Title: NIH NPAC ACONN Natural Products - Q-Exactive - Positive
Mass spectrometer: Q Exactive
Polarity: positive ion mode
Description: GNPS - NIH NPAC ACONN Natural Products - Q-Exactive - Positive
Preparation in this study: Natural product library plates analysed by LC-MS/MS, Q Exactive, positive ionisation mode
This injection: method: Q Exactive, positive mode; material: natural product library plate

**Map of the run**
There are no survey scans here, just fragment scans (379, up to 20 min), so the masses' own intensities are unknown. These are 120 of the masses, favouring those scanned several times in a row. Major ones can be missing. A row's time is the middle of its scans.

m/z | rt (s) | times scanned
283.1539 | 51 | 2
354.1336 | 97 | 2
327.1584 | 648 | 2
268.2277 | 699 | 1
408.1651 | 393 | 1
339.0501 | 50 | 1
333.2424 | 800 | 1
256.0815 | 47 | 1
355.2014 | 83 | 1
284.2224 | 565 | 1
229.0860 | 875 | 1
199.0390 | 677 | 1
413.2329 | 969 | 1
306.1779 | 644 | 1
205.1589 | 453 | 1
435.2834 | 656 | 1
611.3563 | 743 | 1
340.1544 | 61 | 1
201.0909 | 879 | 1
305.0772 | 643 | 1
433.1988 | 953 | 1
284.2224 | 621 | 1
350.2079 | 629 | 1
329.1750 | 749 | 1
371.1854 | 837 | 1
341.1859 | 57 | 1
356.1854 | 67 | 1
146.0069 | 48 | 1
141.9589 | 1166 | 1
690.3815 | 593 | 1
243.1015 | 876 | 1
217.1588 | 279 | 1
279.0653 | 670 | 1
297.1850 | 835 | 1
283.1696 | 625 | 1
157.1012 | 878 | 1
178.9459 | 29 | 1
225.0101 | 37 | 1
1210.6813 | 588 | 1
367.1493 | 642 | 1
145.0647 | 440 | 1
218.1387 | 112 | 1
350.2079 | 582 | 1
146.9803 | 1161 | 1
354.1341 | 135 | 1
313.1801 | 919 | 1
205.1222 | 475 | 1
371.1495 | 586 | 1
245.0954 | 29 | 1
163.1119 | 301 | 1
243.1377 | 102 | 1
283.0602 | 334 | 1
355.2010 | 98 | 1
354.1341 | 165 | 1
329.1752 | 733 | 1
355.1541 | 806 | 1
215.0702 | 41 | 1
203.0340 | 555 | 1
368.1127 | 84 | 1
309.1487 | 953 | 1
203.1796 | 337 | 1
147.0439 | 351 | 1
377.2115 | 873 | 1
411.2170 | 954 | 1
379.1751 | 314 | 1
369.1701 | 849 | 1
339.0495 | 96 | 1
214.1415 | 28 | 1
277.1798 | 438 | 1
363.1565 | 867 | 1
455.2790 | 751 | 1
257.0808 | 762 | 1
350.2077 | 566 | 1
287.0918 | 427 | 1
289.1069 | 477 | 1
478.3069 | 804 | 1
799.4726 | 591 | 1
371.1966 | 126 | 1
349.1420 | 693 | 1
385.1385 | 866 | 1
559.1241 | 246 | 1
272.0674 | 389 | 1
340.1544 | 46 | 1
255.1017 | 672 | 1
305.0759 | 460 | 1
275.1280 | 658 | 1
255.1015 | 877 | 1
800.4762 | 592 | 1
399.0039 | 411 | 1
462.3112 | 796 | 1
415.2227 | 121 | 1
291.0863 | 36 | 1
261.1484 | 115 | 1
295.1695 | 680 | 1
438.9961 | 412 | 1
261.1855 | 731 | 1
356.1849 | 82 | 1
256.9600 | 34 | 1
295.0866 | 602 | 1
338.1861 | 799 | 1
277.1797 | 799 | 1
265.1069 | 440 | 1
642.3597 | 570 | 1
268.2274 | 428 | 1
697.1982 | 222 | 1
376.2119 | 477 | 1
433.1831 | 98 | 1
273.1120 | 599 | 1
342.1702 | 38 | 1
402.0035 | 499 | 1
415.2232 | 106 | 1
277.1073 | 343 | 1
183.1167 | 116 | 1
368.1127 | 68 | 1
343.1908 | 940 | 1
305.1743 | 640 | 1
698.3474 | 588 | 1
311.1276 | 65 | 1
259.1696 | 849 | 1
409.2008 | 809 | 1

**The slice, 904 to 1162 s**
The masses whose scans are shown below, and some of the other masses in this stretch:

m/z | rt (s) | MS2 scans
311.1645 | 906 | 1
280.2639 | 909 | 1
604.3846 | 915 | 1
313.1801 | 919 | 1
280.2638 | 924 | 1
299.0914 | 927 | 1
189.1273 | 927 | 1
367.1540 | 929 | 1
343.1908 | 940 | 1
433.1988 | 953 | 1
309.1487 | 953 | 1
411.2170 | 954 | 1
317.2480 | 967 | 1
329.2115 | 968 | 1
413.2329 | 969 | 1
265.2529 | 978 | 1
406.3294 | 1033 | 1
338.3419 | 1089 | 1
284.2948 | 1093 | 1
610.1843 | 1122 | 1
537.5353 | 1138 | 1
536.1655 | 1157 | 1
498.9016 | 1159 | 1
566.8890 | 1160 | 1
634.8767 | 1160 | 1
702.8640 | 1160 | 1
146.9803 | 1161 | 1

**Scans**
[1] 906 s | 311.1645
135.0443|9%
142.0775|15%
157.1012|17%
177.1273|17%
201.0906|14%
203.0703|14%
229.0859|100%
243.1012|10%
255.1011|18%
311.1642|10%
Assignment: 4-ethenyl-4,10-dimethyl-2-(2-methylprop-1-enyl)-2,3-dihydropyrano[3,2-c]chromen-5-one, C20H22O3, [M+H]+, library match (level 2). SMILES C=CC1(C)CC(C=C(C)C)Oc2c1c(=O)oc1cccc(C)c21. Belongs to Phenylpropanoids and polyketides > Coumarins and derivatives.
Peaks:
- 135.0443: C8H7O2+
- 142.0775: C11H10+•
- 157.1012: C12H13+
- 177.1273: C12H17O+
- 201.0906: C13H13O2+
- 203.0703: C12H11O3+
- 229.0859: C14H13O3+ (loss of C6H10)
- 243.1012: C15H15O3+ (loss of C5H8)
- 255.1011: C16H15O3+ from *C1CC(C)(C=C)c2c(c3c(C)cccc3oc2=O)O1
- 311.1642: C20H23O3+ precursor

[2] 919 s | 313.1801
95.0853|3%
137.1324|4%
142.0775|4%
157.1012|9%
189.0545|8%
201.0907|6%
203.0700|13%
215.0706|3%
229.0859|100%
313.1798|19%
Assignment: Ion formula C20H25O3+; adduct and structure open.
Peaks:
- 137.1324: C10H17+
- 157.1012: C12H13+
- 189.0545: C11H9O3+
- 201.0907: C13H13O2+
- 203.0700: C12H11O3+
- 229.0859: C14H13O3+ (loss of C6H12)
- 313.1798: C20H25O3+ precursor

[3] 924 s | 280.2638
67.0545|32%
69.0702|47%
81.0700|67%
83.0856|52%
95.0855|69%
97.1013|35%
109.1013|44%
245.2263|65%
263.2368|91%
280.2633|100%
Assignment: A weak lead: FA 18:2 amide, C18H33NO, [M+H]+.
Peaks:
- 67.0545: C5H7+
- 69.0702: C5H9+
- 81.0700: C6H9+
- 83.0856: C6H11+
- 95.0855: C7H11+
- 97.1013: C7H13+
- 109.1013: C8H13+
- 245.2263: C18H29+ (loss of H2O + NH3)
- 263.2368: C18H31O+ (loss of NH3)
- 280.2633: C18H34NO+ precursor

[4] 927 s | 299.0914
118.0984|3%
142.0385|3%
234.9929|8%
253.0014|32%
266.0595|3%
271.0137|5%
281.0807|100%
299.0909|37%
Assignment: Ion formula C17H15O5+; adduct and structure open.
Peaks:
- 281.0807: C17H13O4+ (loss of H2O)
- 299.0909: C17H15O5+ precursor

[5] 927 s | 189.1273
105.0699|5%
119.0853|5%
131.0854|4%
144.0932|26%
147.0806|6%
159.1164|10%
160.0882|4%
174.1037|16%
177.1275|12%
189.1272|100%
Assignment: Tentative composition C13H17O+.
Peaks:
- 105.0699: C8H9+ (loss of C5H8O)
- 119.0853: C9H11+ (loss of C4H6O)
- 131.0854: C10H11+ (loss of C3H6O)
- 144.0932: C11H12+•
- 147.0806: C10H11O+ (loss of C3H6)
- 159.1164: C12H15+ (loss of CH2O)
- 160.0882: C11H12O+•
- 174.1037: C12H14O+•

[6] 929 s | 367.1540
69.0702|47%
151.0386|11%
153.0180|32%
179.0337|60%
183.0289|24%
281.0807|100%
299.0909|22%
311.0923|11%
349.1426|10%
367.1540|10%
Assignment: Ion formula C22H23O5+; adduct and structure open.
Peaks:
- 69.0702: C5H9+
- 151.0386: C8H7O3+
- 153.0180: C7H5O4+
- 179.0337: C9H7O4+
- 183.0289: C8H7O5+
- 281.0807: C17H13O4+ (loss of C5H10O)
- 299.0909: C17H15O5+ (loss of C5H8)
- 311.0923: C18H15O5+ (loss of C4H8)
- 349.1426: C22H21O4+ (loss of H2O)
- 367.1540: C22H23O5+ precursor

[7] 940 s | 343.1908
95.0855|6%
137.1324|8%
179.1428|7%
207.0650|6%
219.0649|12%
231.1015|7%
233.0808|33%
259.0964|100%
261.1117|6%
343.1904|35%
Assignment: Ion formula C21H27O4+; adduct and structure open.
Peaks:
- 95.0855: C7H11+
- 137.1324: C10H17+
- 179.1428: C12H19O+
- 207.0650: C11H11O4+
- 219.0649: C12H11O4+
- 231.1015: C14H15O3+
- 233.0808: C13H13O4+
- 259.0964: C15H15O4+ (loss of C6H12)
- 261.1117: C15H17O4+ (loss of C6H10)
- 343.1904: C21H27O4+ precursor

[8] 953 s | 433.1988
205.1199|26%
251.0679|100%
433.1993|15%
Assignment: Tentative composition C25H30NaO5+.
Peaks:
- 205.1199: C11H18NaO2+
- 251.0679: C14H12NaO3+
- 433.1993: C25H30NaO5+ precursor

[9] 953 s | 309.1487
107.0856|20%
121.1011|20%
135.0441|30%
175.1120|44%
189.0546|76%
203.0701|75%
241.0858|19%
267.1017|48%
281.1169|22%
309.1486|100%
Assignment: Precursor ion composition C20H21O3+; no structure assigned.
Peaks:
- 107.0856: C8H11+
- 121.1011: C9H13+
- 135.0441: C8H7O2+
- 175.1120: C12H15O+
- 189.0546: C11H9O3+
- 203.0701: C12H11O3+
- 241.0858: C15H13O3+ (loss of C5H8)
- 267.1017: C17H15O3+ (loss of C3H6)
- 281.1169: C18H17O3+ (loss of C2H4)
- 309.1486: C20H21O3+ precursor

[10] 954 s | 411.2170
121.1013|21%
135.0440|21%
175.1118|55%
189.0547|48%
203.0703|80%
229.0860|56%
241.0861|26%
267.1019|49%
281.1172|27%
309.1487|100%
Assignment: Tentative composition C25H31O5+.
Peaks:
- 121.1013: C9H13+
- 135.0440: C8H7O2+
- 175.1118: C12H15O+
- 189.0547: C11H9O3+
- 203.0703: C12H11O3+
- 229.0860: C14H13O3+
- 241.0861: C15H13O3+
- 267.1019: C17H15O3+
- 281.1172: C18H17O3+
- 309.1487: C20H21O3+

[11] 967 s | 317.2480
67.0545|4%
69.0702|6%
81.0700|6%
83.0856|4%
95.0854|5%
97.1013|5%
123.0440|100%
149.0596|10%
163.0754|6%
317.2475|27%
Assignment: Ion formula C21H33O2+; adduct and structure open.
Peaks:
- 69.0702: C5H9+
- 81.0700: C6H9+
- 83.0856: C6H11+
- 95.0854: C7H11+
- 97.1013: C7H13+
- 123.0440: C7H7O2+
- 149.0596: C9H9O2+
- 163.0754: C10H11O2+
- 317.2475: C21H33O2+ precursor

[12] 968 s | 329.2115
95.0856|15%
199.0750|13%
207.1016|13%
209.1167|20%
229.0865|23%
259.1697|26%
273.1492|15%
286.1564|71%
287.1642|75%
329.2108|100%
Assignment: Ion formula C21H29O3+; adduct and structure open.
Peaks:
- 95.0856: C7H11+
- 199.0750: C13H11O2+
- 207.1016: C12H15O3+
- 209.1167: C12H17O3+
- 229.0865: C14H13O3+
- 259.1697: C17H23O2+ (loss of C4H6O)
- 273.1492: C17H21O3+ (loss of C4H8)
- 286.1564: C18H22O3+•
- 287.1642: C18H23O3+ (loss of C3H6)
- 329.2108: C21H29O3+ precursor

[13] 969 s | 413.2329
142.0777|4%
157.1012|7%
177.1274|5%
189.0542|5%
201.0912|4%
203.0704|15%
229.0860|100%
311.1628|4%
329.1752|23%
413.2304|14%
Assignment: Tentative formulas, best first: C25H33O5+ 0.86. Assuming C25H33O5+: peaks explained: 329.1752 C20H25O4+, 311.1628 C20H23O3+, 229.0860 C14H13O3+, 203.0704 C12H11O3+, 201.0912 C13H13O2+, 189.0542 C11H9O3+, 177.1274 C12H17O+, 157.1012 C12H13+.

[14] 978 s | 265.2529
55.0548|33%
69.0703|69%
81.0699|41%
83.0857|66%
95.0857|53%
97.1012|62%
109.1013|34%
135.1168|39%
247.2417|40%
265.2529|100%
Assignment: Ion formula C18H33O+; adduct and structure open. Likely class: Fatty Acyls.
Peaks:
- 55.0548: C4H7+
- 69.0703: C5H9+
- 81.0699: C6H9+
- 83.0857: C6H11+
- 95.0857: C7H11+
- 97.1012: C7H13+
- 109.1013: C8H13+
- 135.1168: C10H15+
- 247.2417: C18H31+ (loss of H2O)
- 265.2529: C18H33O+ precursor

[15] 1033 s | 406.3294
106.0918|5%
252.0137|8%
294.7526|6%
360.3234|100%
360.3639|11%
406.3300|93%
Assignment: Tentative composition C23H45NNaO3+.
Ranked candidates for C23H45NO3 [M+Na]+:
- 11-(dodecanoylamino)undecanoic acid, CCCCCCCCCCCC(=O)NCCCCCCCCCCC(=O)O, p=0.07
- Serinolamide A, CCCCCCCCCCCCCC=CCCC(=O)N(C)C(CO)COC, p=0.05
- other, p=0.88
Peaks:
- 360.3234: C22H43NNaO+ (loss of CH2O2)
- 406.3300: C23H45NNaO3+ precursor

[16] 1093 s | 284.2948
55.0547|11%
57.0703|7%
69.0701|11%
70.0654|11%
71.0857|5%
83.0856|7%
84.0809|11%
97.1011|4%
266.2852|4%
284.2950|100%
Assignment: C18H38NO+; most likely C18H37NO as [M+H]+. No structure assigned.
Ranked candidates for C18H37NO [M+H]+:
- N-octadecylidenehydroxylamine, CCCCCCCCCCCCCCCCCC=NO, p=0.18
- other, p=0.82
Peaks:
- 55.0547: C4H7+
- 57.0703: C4H9+
- 69.0701: C5H9+
- 70.0654: C4H8N+
- 71.0857: C5H11+
- 83.0856: C6H11+
- 84.0809: C5H10N+
- 97.1011: C7H13+
- 266.2852: C18H36N+ (loss of H2O)
- 284.2950: C18H38NO+ precursor

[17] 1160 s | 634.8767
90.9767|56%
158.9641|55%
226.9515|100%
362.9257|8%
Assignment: Reads as salt cluster ion.

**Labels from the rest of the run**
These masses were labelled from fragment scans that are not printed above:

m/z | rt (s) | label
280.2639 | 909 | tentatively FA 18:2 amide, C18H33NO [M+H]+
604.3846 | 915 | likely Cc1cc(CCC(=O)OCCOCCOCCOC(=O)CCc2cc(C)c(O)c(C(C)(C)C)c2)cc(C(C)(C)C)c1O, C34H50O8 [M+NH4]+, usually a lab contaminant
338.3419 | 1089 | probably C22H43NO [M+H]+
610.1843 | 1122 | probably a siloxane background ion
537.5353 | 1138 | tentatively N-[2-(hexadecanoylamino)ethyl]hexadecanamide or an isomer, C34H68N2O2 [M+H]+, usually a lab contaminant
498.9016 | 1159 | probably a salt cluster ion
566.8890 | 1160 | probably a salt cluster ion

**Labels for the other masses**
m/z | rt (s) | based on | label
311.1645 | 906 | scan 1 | putatively 4-ethenyl-4,10-dimethyl-2-(2-methylprop-1-enyl)-2,3-dihydropyrano[3,2-c]chromen-5-one, C20H22O3 [M+H]+
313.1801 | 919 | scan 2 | C20H25O3+
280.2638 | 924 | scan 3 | tentatively FA 18:2 amide, C18H33NO [M+H]+
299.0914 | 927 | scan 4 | C17H15O5+
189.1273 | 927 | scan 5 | tentatively C13H17O+
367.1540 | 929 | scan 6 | C22H23O5+
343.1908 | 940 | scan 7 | C21H27O4+
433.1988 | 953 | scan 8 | tentatively C25H30NaO5+
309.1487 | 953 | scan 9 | C20H21O3+
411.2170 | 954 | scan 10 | tentatively C25H31O5+
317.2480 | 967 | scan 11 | C21H33O2+
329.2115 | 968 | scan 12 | C21H29O3+
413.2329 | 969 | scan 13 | unassigned
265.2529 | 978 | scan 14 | C18H33O+
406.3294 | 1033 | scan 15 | tentatively C23H45NNaO3+
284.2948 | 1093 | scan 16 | probably C18H37NO [M+H]+
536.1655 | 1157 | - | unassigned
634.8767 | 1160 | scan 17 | probably a salt cluster ion
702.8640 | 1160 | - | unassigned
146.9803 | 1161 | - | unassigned